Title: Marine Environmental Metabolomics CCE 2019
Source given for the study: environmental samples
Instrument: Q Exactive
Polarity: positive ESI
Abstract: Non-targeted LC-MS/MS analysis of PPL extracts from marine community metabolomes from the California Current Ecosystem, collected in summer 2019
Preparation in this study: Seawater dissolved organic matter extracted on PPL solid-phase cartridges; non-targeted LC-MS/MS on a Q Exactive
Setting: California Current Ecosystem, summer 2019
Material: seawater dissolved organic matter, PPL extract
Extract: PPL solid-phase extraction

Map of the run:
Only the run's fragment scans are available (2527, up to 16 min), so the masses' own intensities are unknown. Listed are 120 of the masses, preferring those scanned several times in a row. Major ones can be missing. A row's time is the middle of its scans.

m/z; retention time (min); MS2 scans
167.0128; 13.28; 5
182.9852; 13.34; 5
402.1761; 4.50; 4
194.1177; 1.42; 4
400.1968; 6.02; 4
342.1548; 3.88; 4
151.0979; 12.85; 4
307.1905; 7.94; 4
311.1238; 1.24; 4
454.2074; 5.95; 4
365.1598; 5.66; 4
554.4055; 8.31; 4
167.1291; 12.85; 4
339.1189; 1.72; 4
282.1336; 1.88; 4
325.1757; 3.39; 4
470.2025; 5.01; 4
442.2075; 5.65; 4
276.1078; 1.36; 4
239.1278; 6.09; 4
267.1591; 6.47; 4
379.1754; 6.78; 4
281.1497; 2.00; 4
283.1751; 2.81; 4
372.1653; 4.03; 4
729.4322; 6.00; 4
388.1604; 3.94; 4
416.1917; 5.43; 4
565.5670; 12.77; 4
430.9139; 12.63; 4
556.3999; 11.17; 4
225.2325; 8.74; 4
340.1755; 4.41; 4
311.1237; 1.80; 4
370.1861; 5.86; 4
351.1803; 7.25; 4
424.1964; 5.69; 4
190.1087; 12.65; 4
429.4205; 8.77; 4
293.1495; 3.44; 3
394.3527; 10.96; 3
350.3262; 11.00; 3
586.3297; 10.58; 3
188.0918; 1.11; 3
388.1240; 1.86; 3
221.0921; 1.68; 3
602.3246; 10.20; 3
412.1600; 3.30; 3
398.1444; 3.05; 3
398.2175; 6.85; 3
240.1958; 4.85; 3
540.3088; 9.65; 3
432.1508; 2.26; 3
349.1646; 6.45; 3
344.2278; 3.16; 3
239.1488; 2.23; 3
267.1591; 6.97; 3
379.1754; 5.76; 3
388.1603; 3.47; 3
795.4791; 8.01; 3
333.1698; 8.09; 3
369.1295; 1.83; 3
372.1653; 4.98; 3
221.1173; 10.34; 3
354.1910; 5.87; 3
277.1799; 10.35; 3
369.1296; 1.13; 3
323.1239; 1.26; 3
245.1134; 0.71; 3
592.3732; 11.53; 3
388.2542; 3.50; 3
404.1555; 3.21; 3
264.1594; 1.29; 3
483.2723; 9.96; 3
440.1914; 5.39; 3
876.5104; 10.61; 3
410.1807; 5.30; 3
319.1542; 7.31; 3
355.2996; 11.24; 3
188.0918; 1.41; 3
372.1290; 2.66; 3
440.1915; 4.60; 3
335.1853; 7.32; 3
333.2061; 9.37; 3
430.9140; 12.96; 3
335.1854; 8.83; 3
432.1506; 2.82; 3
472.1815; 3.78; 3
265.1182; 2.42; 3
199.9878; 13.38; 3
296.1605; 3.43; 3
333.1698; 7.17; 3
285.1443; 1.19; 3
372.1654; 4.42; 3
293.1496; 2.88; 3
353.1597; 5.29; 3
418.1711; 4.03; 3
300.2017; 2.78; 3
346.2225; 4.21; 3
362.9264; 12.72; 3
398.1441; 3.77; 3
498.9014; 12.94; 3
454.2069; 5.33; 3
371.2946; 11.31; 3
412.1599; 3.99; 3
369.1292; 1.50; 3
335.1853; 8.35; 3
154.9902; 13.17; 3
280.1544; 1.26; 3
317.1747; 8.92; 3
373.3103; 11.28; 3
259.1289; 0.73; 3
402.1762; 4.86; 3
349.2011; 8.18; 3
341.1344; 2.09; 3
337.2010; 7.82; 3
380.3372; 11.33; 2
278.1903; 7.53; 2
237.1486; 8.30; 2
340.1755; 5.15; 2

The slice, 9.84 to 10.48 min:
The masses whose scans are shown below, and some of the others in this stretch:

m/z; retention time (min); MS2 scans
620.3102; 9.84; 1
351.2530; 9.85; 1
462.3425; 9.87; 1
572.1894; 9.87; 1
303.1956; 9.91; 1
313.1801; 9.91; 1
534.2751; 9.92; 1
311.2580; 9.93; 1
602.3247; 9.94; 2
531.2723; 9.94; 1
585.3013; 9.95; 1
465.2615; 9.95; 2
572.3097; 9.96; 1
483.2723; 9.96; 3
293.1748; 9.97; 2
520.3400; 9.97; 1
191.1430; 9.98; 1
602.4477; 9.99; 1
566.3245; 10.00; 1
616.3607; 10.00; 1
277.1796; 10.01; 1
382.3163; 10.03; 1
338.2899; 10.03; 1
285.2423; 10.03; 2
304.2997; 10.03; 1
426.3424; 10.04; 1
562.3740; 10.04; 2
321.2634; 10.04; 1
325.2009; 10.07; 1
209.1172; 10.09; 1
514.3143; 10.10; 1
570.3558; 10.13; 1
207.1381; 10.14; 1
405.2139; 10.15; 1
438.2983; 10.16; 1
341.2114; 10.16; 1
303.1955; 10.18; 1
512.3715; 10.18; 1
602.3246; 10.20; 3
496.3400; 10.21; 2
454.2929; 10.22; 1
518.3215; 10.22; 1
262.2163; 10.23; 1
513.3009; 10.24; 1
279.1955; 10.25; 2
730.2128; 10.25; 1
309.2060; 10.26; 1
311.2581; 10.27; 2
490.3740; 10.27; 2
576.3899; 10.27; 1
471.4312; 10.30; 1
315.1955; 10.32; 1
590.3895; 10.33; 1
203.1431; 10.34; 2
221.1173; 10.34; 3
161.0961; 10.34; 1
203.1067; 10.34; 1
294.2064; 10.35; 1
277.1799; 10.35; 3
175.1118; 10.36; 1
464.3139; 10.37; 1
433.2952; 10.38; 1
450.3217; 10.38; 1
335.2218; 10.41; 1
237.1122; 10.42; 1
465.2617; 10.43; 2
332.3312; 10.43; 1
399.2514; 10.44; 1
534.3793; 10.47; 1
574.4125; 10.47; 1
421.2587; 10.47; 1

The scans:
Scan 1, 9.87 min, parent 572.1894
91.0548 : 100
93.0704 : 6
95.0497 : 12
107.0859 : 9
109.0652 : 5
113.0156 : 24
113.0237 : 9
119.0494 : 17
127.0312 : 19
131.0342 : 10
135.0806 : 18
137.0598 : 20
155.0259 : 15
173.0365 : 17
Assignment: Fragments with one fitting formula: 135.0806 C9H11O+, 131.0342 C5H7O4+, 113.0237 C5H5O3+, 109.0652 C7H9O+, 107.0859 C8H11+, 95.0497 C6H7O+, 93.0704 C7H9+, 91.0548 C7H7+. Ranked ion formulas (unconfirmed): C25H35NO12P+, score 0.26.

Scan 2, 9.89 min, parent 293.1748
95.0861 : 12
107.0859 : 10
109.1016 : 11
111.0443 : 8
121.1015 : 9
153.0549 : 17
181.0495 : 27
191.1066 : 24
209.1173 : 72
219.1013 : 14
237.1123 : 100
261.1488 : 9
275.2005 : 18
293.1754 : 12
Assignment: The ion is C17H25O4+.
Peak formulas, by exact mass:
95.0861: C7H11+ loss of C10H14O4
107.0859: C8H11+ loss of C9H14O4
109.1016: C8H13+ loss of C9H12O4
111.0443: C6H7O2+ loss of C11H18O2
153.0549: C8H9O3+ loss of C9H16O
181.0495: C9H9O4+ loss of C8H16
191.1066: C12H15O2+ loss of C5H10O2
209.1173: C12H17O3+ loss of C5H8O
219.1013: C13H15O3+ loss of C4H10O
237.1123: C13H17O4+ loss of C4H8
261.1488: C16H21O3+ loss of CH4O
293.1754: C17H25O4+ precursor

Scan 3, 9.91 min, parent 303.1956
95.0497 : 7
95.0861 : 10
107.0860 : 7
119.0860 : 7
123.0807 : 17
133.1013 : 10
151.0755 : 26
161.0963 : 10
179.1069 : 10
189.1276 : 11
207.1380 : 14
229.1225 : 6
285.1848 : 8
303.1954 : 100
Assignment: The ion is C19H27O3+.
Peak formulas, by exact mass:
95.0497: C6H7O+
95.0861: C7H11+
107.0860: C8H11+ loss of C11H16O3
119.0860: C9H11+ loss of C10H16O3
123.0807: C8H11O+ loss of C11H16O2
151.0755: C9H11O2+ loss of C10H16O
161.0963: C11H13O+ loss of C8H14O2
179.1069: C11H15O2+ loss of C8H12O
189.1276: C13H17O+ loss of C6H10O2
207.1380: C13H19O2+ loss of C6H8O
229.1225: C15H17O2+ loss of C4H10O
285.1848: C19H25O2+ loss of H2O
303.1954: C19H27O3+ precursor

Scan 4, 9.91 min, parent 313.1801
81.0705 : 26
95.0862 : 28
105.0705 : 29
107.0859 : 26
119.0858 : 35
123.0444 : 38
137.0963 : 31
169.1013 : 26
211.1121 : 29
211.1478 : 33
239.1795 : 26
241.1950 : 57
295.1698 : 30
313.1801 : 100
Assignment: The ion is C20H25O3+.
Peak formulas, by exact mass:
81.0705: C6H9+
95.0862: C7H11+
105.0705: C8H9+
107.0859: C8H11+
119.0858: C9H11+ loss of C11H14O3
123.0444: C7H7O2+ loss of C13H18O
137.0963: C9H13O+ loss of C11H12O2
169.1013: C13H13+ loss of C7H12O3
211.1121: C15H15O+ loss of C5H10O2
211.1478: C16H19+ loss of C4H6O3
239.1795: C18H23+ loss of C2H2O3
241.1950: C18H25+ loss of C2O3
295.1698: C20H23O2+ loss of H2O
313.1801: C20H25O3+ precursor

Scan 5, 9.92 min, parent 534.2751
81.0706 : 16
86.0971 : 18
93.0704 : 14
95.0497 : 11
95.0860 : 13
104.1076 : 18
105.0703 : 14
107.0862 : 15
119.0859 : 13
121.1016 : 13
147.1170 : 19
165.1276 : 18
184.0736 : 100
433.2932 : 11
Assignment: Fragments with one fitting formula: 165.1276 C11H17O+, 147.1170 C11H15+, 119.0859 C9H11+, 107.0862 C8H11+, 105.0703 C8H9+, 104.1076 C5H14NO+, 95.0860 C7H11+, 95.0497 C6H7O+, 93.0704 C7H9+, 86.0971 C5H12N+, 81.0706 C6H9+.

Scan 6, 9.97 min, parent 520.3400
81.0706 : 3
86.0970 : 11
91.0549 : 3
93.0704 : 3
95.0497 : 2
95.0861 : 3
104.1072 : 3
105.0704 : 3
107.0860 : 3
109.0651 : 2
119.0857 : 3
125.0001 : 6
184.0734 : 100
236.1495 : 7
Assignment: lysophosphatidylcholine; LPC 18:2; C26H50NO7P; [M+H]+. The chain is known only by its carbons and double bonds.
Peak formulas, by exact mass:
86.0970: C5H12N+
125.0001: C2H6O4P+
184.0734: C5H15NO4P+

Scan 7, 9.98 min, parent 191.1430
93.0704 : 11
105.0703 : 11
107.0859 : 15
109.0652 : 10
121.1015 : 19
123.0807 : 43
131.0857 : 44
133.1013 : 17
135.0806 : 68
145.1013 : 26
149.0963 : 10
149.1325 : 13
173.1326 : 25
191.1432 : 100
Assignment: The ion is C13H19O+.
Peak formulas, by exact mass:
93.0704: C7H9+ loss of C6H10O
105.0703: C8H9+ loss of C5H10O
107.0859: C8H11+ loss of C5H8O
109.0652: C7H9O+ loss of C6H10
123.0807: C8H11O+ loss of C5H8
131.0857: C10H11+ loss of C3H8O
135.0806: C9H11O+ loss of C4H8
149.0963: C10H13O+ loss of C3H6
149.1325: C11H17+ loss of C2H2O
173.1326: C13H17+ loss of H2O
191.1432: C13H19O+ precursor

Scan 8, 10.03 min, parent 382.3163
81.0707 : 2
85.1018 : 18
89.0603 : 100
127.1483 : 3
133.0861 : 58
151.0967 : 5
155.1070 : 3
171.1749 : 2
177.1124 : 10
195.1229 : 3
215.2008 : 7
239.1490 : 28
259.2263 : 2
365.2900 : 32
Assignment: C19H44NO6+; most likely C19H40O6 as [M+NH4]+. No structure assigned. Likely class: Organooxygen compounds.
Peak formulas, by exact mass:
85.1018: C6H13+
89.0603: C4H9O2+
151.0967: C6H15O4+
177.1124: C8H17O4+
239.1490: C10H23O6+ loss of C9H21N
365.2900: C19H41O6+ loss of NH3

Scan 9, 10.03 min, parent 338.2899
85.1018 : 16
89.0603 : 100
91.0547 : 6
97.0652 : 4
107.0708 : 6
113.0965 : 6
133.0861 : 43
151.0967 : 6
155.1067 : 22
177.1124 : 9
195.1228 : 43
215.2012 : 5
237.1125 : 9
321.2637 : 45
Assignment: C17H40NO5+; most likely C17H36O5 as [M+NH4]+. No structure assigned. Likely class: Organooxygen compounds.
Structure candidates for C17H36O5 [M+NH4]+, most likely first:
2-[2-[2-(2-nonoxyethoxy)ethoxy]ethoxy]ethanol, CCCCCCCCCOCCOCCOCCOCCO 0.34
2-[2-[2-[2-(7-methyloctoxy)ethoxy]ethoxy]ethoxy]ethanol, CC(C)CCCCCCOCCOCCOCCOCCO 0.06
not listed 0.60
Peak formulas, by exact mass:
85.1018: C6H13+
91.0547: C7H7+
97.0652: C6H9O+
107.0708: C4H11O3+
113.0965: C7H13O+
151.0967: C6H15O4+ loss of C11H25NO
155.1067: C9H15O2+
195.1228: C8H19O5+ loss of C9H21N
321.2637: C17H37O5+ loss of NH3

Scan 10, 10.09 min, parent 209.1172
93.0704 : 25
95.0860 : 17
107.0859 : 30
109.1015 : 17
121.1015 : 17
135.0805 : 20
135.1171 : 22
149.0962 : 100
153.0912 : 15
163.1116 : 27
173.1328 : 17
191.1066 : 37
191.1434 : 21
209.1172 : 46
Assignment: The ion is C12H17O3+.
Peak formulas, by exact mass:
93.0704: C7H9+ loss of C5H8O3
95.0860: C7H11+ loss of C5H6O3
107.0859: C8H11+ loss of C4H6O3
109.1015: C8H13+ loss of C4H4O3
135.0805: C9H11O+ loss of C3H6O2
135.1171: C10H15+ loss of C2H2O3
149.0962: C10H13O+ loss of C2H4O2
153.0912: C9H13O2+ loss of C3H4O
163.1116: C11H15O+ loss of CH2O2
191.1066: C12H15O2+ loss of H2O
209.1172: C12H17O3+ precursor

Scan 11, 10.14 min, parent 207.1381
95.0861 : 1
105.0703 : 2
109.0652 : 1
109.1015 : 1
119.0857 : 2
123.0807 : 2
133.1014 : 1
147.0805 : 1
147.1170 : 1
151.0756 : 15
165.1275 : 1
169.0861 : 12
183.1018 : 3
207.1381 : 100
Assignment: The ion is C13H19O2+.
Peak formulas, by exact mass:
95.0861: C7H11+ loss of C6H8O2
105.0703: C8H9+ loss of C5H10O2
109.0652: C7H9O+ loss of C6H10O
109.1015: C8H13+ loss of C5H6O2
119.0857: C9H11+ loss of C4H8O2
123.0807: C8H11O+ loss of C5H8O
147.0805: C10H11O+ loss of C3H8O
147.1170: C11H15+ loss of C2H4O2
151.0756: C9H11O2+ loss of C4H8
165.1275: C11H17O+ loss of C2H2O
207.1381: C13H19O2+ precursor

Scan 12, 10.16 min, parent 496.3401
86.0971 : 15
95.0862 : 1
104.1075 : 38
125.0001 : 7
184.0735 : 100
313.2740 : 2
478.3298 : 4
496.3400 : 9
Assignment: Level 3: LPC 16:0 | C24H50NO7P | [M+H]+.
Peak formulas, by exact mass:
86.0971: C5H12N+
104.1075: C5H14NO+
125.0001: C2H6O4P+
184.0735: C5H15NO4P+
478.3298: C24H49NO6P+ loss of H2O
496.3400: C24H51NO7P+ precursor

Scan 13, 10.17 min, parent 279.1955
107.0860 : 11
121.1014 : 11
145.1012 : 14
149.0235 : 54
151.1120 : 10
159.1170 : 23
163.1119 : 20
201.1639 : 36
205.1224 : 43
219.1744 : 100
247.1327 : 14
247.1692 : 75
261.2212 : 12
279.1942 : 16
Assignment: The ion is C17H27O3+.
Peak formulas, by exact mass:
107.0860: C8H11+ loss of C9H16O3
151.1120: C10H15O+ loss of C7H12O2
159.1170: C12H15+ loss of C5H12O3
163.1119: C11H15O+ loss of C6H12O2
201.1639: C15H21+ loss of C2H6O3
205.1224: C13H17O2+ loss of C4H10O
219.1744: C15H23O+ loss of C2H4O2
247.1692: C16H23O2+ loss of CH4O
279.1942: C17H27O3+ precursor

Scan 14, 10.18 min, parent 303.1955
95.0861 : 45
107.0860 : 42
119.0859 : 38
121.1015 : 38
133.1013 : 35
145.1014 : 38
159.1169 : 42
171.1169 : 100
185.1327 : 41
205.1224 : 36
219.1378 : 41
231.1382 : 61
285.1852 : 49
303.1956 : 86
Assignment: The ion is C19H27O3+.
Peak formulas, by exact mass:
95.0861: C7H11+
107.0860: C8H11+ loss of C11H16O3
119.0859: C9H11+ loss of C10H16O3
159.1169: C12H15+ loss of C7H12O3
171.1169: C13H15+ loss of C6H12O3
185.1327: C14H17+ loss of C5H10O3
205.1224: C13H17O2+ loss of C6H10O
219.1378: C14H19O2+ loss of C5H8O
231.1382: C15H19O2+ loss of C4H8O
285.1852: C19H25O2+ loss of H2O
303.1956: C19H27O3+ precursor

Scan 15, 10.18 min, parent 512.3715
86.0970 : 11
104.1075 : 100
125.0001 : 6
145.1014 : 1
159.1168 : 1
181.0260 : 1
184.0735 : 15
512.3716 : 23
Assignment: The ion is C25H55NO7P+. Likely class: Glycerophospholipids.
Peak formulas, by exact mass:
86.0970: C5H12N+
104.1075: C5H14NO+
125.0001: C2H6O4P+
184.0735: C5H15NO4P+
512.3716: C25H55NO7P+ precursor

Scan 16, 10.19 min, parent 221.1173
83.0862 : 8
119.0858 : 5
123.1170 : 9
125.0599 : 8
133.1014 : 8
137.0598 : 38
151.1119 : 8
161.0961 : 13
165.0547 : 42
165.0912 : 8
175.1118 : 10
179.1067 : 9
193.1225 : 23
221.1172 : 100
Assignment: The ion is C13H17O3+.
Peak formulas, by exact mass:
83.0862: C6H11+ loss of C7H6O3
119.0858: C9H11+ loss of C4H6O3
123.1170: C9H15+ loss of C4H2O3
125.0599: C7H9O2+ loss of C6H8O
137.0598: C8H9O2+ loss of C5H8O
151.1119: C10H15O+ loss of C3H2O2
161.0961: C11H13O+ loss of C2H4O2
165.0547: C9H9O3+ loss of C4H8
165.0912: C10H13O2+ loss of C3H4O
175.1118: C12H15O+ loss of CH2O2
179.1067: C11H15O2+ loss of C2H2O
193.1225: C12H17O2+ loss of CO
221.1172: C13H17O3+ precursor

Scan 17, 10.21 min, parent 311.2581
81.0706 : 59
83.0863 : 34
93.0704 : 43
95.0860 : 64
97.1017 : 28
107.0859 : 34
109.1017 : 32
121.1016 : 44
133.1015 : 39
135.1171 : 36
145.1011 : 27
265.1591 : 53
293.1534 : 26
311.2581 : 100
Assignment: The ion is C19H35O3+.
Peak formulas, by exact mass:
81.0706: C6H9+
83.0863: C6H11+
93.0704: C7H9+
95.0860: C7H11+
97.1017: C7H13+
107.0859: C8H11+
109.1017: C8H13+
135.1171: C10H15+ loss of C9H20O3
311.2581: C19H35O3+ precursor

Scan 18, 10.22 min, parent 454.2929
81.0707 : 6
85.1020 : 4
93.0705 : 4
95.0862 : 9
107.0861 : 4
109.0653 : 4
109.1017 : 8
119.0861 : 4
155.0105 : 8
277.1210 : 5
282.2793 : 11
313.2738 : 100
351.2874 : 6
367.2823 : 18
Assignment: Lipid: LPE 16:0 (C21H44NO7P, [M+H]+). Branching and the place of the chain on the backbone are not determined.
Peak formulas, by exact mass:
81.0707: C6H9+
93.0705: C7H9+
95.0862: C7H11+
107.0861: C8H11+
109.0653: C7H9O+
109.1017: C8H13+
155.0105: C3H8O5P+
282.2793: C18H36NO+ loss of C3H9O6P
313.2738: C19H37O3+ loss of C2H8NO4P

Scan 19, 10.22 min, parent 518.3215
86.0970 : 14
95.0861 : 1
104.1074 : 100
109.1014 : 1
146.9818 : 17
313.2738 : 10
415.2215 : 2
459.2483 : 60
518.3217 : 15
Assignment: Appears at about the same time as scan 12, and the two masses fit one molecule, C24H50NO7P, as [M+H]+ there and [M+Na]+ here. C24H50NO7P, seen as [M+Na]+: LPC 16:0.
Peak formulas, by exact mass:
86.0970: C5H12N+
95.0861: C7H11+
104.1074: C5H14NO+
109.1014: C8H13+
146.9818: C2H5NaO4P+
313.2738: C19H37O3+
459.2483: C21H41NaO7P+ loss of C3H9N
518.3217: C24H50NNaO7P+ precursor

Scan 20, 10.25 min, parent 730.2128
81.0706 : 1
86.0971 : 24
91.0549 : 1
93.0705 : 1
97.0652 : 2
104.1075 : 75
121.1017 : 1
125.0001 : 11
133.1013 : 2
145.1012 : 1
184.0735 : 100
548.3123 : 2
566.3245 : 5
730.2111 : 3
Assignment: Fragments with one fitting formula: 104.1075 C5H14NO+, 86.0971 C5H12N+. Ranked ion formulas (unconfirmed): C36H37NNaO14+, score 0.13.

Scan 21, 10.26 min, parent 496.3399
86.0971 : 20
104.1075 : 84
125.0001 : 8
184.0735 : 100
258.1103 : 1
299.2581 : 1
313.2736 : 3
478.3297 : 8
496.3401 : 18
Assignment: Lipid: LPC 16:0 (C24H50NO7P, [M+H]+). Branching and the place of the chain on the backbone are not determined.
Peak formulas, by exact mass:
86.0971: C5H12N+
104.1075: C5H14NO+
125.0001: C2H6O4P+
184.0735: C5H15NO4P+
478.3297: C24H49NO6P+ loss of H2O
496.3401: C24H51NO7P+ precursor

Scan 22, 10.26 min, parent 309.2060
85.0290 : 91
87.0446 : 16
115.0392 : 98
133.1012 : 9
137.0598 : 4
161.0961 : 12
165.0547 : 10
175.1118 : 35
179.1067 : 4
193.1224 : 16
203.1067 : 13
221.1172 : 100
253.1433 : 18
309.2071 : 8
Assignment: C18H29O4+; most likely C18H28O4 as [M+H]+. No structure assigned.
Peak formulas, by exact mass:
85.0290: C4H5O2+
87.0446: C4H7O2+
115.0392: C5H7O3+ loss of C13H22O
137.0598: C8H9O2+ loss of C10H20O2
161.0961: C11H13O+ loss of C7H16O3
165.0547: C9H9O3+ loss of C9H20O
175.1118: C12H15O+ loss of C6H14O3
193.1224: C12H17O2+ loss of C6H12O2
221.1172: C13H17O3+ loss of C5H12O
253.1433: C14H21O4+ loss of C4H8
309.2071: C18H29O4+ precursor

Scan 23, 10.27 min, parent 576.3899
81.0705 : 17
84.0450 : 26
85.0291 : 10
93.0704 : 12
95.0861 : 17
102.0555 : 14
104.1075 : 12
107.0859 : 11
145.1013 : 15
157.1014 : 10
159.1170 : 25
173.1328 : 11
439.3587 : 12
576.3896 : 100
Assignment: Best ion formula, uncertain: C33H54NO7+.
Peak formulas, by exact mass:
81.0705: C6H9+
84.0450: C4H6NO+
85.0291: C4H5O2+
93.0704: C7H9+
95.0861: C7H11+
102.0555: C4H8NO2+
104.1075: C5H14NO+
107.0859: C8H11+
157.1014: C12H13+
159.1170: C12H15+
173.1328: C13H17+
439.3587: C30H47O2+ loss of C3H7NO5
576.3896: C33H54NO7+ precursor

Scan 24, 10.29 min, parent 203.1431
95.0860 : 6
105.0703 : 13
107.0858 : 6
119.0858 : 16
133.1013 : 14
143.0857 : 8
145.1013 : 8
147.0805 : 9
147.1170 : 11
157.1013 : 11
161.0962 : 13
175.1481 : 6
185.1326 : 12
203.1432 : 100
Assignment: The ion is C14H19O+.
Peak formulas, by exact mass:
95.0860: C7H11+ loss of C7H8O
105.0703: C8H9+ loss of C6H10O
107.0858: C8H11+ loss of C6H8O
119.0858: C9H11+ loss of C5H8O
143.0857: C11H11+ loss of C3H8O
147.0805: C10H11O+ loss of C4H8
147.1170: C11H15+ loss of C3H4O
157.1013: C12H13+ loss of C2H6O
161.0962: C11H13O+ loss of C3H6
175.1481: C13H19+ loss of CO
185.1326: C14H17+ loss of H2O
203.1432: C14H19O+ precursor

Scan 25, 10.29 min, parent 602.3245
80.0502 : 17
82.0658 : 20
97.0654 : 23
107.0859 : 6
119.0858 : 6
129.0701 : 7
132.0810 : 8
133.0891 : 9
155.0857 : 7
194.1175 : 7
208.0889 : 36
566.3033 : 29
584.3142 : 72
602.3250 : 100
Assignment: Precursor loses H2O to 584.3142. Ranked ion formulas (unconfirmed): C33H49NO7P+, score 0.77; C35H44N3O6+, score 0.10. The first would be C33H48NO7P as [M+H]+. If C33H49NO7P+: peaks explained: 584.3142 C33H47NO6P+, 566.3033 C33H45NO5P+, 194.1175 C11H16NO2+, 155.0857 C12H11+, 132.0810 C9H10N+, 129.0701 C10H9+, 119.0858 C9H11+, 107.0859 C8H11+, 97.0654 C6H9O+, 82.0658 C5H8N+, 80.0502 C5H6N+.

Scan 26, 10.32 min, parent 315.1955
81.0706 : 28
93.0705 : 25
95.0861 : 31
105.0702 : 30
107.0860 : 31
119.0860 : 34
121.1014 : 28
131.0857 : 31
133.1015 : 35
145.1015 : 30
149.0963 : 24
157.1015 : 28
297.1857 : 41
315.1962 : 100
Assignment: The ion is C20H27O3+.
Peak formulas, by exact mass:
81.0706: C6H9+
93.0705: C7H9+
95.0861: C7H11+
105.0702: C8H9+
107.0860: C8H11+
119.0860: C9H11+ loss of C11H16O3
131.0857: C10H11+ loss of C10H16O3
149.0963: C10H13O+ loss of C10H14O2
157.1015: C12H13+ loss of C8H14O3
297.1857: C20H25O2+ loss of H2O
315.1962: C20H27O3+ precursor

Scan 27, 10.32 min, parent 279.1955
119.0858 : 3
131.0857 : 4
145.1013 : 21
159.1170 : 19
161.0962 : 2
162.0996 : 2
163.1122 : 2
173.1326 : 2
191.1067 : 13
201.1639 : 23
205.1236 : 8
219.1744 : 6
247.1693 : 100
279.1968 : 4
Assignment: The ion is C17H27O3+.
Peak formulas, by exact mass:
131.0857: C10H11+ loss of C7H16O3
159.1170: C12H15+ loss of C5H12O3
191.1067: C12H15O2+ loss of C5H12O
201.1639: C15H21+ loss of C2H6O3
205.1236: C13H17O2+ loss of C4H10O
219.1744: C15H23O+ loss of C2H4O2
247.1693: C16H23O2+ loss of CH4O
279.1968: C17H27O3+ precursor

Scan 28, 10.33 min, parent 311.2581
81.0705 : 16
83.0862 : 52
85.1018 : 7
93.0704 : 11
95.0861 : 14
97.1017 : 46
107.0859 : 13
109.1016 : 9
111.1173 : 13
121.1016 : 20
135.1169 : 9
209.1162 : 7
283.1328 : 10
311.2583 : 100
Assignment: A weak lead: MG 16:1, C19H36O4, [M+H-H2O]+.
Peak formulas, by exact mass:
81.0705: C6H9+
83.0862: C6H11+
85.1018: C6H13+
93.0704: C7H9+
95.0861: C7H11+
97.1017: C7H13+
107.0859: C8H11+
109.1016: C8H13+
111.1173: C8H15+
135.1169: C10H15+ loss of C9H20O3
311.2583: C19H35O3+ precursor

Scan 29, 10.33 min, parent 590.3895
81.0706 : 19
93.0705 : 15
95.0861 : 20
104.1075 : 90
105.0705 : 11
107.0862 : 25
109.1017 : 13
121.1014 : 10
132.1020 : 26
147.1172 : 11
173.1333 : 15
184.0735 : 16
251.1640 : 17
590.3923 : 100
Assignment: Ranked ion formulas (unconfirmed): C30H56NO10+, score 0.79. If C30H56NO10+: assigned product ions: 251.1640 C15H23O3+, 173.1333 C13H17+, 147.1172 C11H15+, 109.1017 C8H13+, 107.0862 C8H11+, 105.0705 C8H9+, 95.0861 C7H11+, 93.0705 C7H9+, 81.0706 C6H9+.

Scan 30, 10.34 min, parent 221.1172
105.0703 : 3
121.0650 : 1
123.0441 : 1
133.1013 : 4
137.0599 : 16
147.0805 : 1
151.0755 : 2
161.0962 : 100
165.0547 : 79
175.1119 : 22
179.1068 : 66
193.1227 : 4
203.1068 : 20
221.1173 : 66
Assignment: The ion is C13H17O3+.
Peak formulas, by exact mass:
137.0599: C8H9O2+ loss of C5H8O
161.0962: C11H13O+ loss of C2H4O2
165.0547: C9H9O3+ loss of C4H8
175.1119: C12H15O+ loss of CH2O2
179.1068: C11H15O2+ loss of C2H2O
203.1068: C13H15O2+ loss of H2O
221.1173: C13H17O3+ precursor

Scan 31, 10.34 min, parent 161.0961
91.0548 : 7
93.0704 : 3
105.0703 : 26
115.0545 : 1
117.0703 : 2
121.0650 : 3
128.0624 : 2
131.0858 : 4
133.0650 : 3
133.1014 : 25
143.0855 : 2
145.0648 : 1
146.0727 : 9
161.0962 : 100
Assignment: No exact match. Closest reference: 4-Phenyl-3-buten-2-one, CC(=O)C=Cc1ccccc1 ([M+H]+ 147.0804), shifted by +14.0157 (+CH2). That gives C11H12O ([M+H]+). Probably one more CH2 (methylated form or homolog); the site is not known. The link is tentative.
Peak formulas, by exact mass:
91.0548: C7H7+ loss of C4H6O
93.0704: C7H9+ loss of C4H4O
105.0703: C8H9+ loss of C3H4O
115.0545: C9H7+ loss of C2H6O
117.0703: C9H9+ loss of C2H4O
121.0650: C8H9O+ loss of C3H4
131.0858: C10H11+ loss of CH2O
143.0855: C11H11+ loss of H2O
145.0648: C10H9O+ loss of CH4
146.0727: C10H10O+•
161.0962: C11H13O+ precursor

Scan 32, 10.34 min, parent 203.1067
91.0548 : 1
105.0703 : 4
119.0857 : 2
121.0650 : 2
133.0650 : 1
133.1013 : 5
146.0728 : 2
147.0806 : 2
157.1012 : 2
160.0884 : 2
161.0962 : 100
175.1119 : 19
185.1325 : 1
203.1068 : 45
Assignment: The ion is C13H15O2+.
Peak formulas, by exact mass:
105.0703: C8H9+ loss of C5H6O2
161.0962: C11H13O+ loss of C2H2O
175.1119: C12H15O+ loss of CO
203.1068: C13H15O2+ precursor

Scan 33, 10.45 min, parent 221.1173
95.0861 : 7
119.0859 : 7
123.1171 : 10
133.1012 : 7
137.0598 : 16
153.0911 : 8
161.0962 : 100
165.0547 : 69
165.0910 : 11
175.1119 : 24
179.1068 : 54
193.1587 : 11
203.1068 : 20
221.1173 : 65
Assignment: The ion is C13H17O3+.
Peak formulas, by exact mass:
95.0861: C7H11+ loss of C6H6O3
119.0859: C9H11+ loss of C4H6O3
123.1171: C9H15+ loss of C4H2O3
137.0598: C8H9O2+ loss of C5H8O
153.0911: C9H13O2+ loss of C4H4O
161.0962: C11H13O+ loss of C2H4O2
165.0547: C9H9O3+ loss of C4H8
165.0910: C10H13O2+ loss of C3H4O
175.1119: C12H15O+ loss of CH2O2
179.1068: C11H15O2+ loss of C2H2O
203.1068: C13H15O2+ loss of H2O
221.1173: C13H17O3+ precursor

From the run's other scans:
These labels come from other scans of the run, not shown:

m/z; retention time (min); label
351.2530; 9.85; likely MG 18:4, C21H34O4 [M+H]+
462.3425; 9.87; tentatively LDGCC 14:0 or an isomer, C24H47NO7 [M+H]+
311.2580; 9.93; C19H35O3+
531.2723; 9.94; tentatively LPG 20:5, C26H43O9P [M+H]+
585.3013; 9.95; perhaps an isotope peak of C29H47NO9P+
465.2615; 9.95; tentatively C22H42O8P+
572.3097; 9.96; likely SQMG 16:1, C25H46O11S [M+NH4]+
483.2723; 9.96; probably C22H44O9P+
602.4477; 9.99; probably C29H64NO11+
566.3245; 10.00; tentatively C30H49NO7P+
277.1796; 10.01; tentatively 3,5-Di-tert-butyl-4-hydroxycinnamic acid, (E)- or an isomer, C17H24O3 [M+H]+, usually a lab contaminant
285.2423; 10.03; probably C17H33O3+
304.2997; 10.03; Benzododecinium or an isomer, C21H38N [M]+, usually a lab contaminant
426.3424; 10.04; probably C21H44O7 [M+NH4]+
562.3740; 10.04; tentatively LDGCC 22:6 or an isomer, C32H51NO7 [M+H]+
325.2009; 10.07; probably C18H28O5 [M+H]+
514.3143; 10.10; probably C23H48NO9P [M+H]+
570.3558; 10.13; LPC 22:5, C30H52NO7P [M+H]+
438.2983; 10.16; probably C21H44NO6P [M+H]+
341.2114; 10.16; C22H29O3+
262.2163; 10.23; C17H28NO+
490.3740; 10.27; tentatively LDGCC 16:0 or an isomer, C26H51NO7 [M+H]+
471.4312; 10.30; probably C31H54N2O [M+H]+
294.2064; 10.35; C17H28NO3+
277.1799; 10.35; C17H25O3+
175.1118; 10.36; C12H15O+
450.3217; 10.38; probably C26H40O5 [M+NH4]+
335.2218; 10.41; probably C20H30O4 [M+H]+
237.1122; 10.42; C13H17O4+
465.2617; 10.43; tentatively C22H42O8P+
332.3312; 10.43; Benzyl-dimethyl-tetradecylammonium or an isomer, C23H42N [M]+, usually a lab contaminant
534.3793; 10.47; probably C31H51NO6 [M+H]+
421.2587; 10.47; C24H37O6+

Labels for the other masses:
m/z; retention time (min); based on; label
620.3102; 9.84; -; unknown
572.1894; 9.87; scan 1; unknown
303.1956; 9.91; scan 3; C19H27O3+
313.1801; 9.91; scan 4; C20H25O3+
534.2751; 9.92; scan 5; unknown
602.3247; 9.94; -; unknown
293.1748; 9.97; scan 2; C17H25O4+
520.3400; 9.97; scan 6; LPC 18:2, C26H50NO7P [M+H]+
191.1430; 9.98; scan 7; C13H19O+
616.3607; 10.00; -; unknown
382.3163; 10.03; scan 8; probably C19H40O6 [M+NH4]+
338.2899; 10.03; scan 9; probably C17H36O5 [M+NH4]+
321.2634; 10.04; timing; probably [M+H]+ of the molecule that gives 338.2899 (C17H36O5)
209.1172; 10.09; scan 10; C12H17O3+
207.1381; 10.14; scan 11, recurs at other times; C13H19O2+ (perhaps background, or a peak's tail)
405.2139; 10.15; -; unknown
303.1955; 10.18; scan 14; C19H27O3+
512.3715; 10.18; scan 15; C25H55NO7P+
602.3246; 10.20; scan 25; unknown
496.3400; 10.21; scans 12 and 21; LPC 16:0, C24H50NO7P [M+H]+
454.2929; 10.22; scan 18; LPE 16:0, C21H44NO7P [M+H]+
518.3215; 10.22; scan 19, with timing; probably [M+Na]+ of the molecule that gives 496.3400 (LPC 16:0)
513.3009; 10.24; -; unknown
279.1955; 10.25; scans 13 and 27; C17H27O3+
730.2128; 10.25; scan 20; unknown
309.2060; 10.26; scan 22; probably C18H28O4 [M+H]+
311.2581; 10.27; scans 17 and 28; tentatively MG 16:1, C19H36O4 [M+H-H2O]+
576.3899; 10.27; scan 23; tentatively C33H54NO7+
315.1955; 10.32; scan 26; C20H27O3+
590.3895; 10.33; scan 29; unknown
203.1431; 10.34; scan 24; C14H19O+
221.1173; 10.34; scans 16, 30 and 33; C13H17O3+
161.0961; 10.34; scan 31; probably C11H12O [M+H]+
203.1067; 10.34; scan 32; C13H15O2+
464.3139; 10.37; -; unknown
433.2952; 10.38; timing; probably [M+H]+ of the molecule that gives 450.3217 (C26H40O5)
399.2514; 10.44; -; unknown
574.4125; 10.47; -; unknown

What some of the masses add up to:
- At 10.03 min, 2 masses probably come from one molecule, C17H36O5: 338.2899 [M+NH4]+ and 321.2634 [M+H]+.
- At 10.21 min, 2 masses probably come from one molecule, LPC 16:0 (C24H50NO7P): 496.3400 [M+H]+ and 518.3215 [M+Na]+.
- At 10.38 min, 2 masses probably come from one molecule, C26H40O5: 450.3217 [M+NH4]+ and 433.2952 [M+H]+.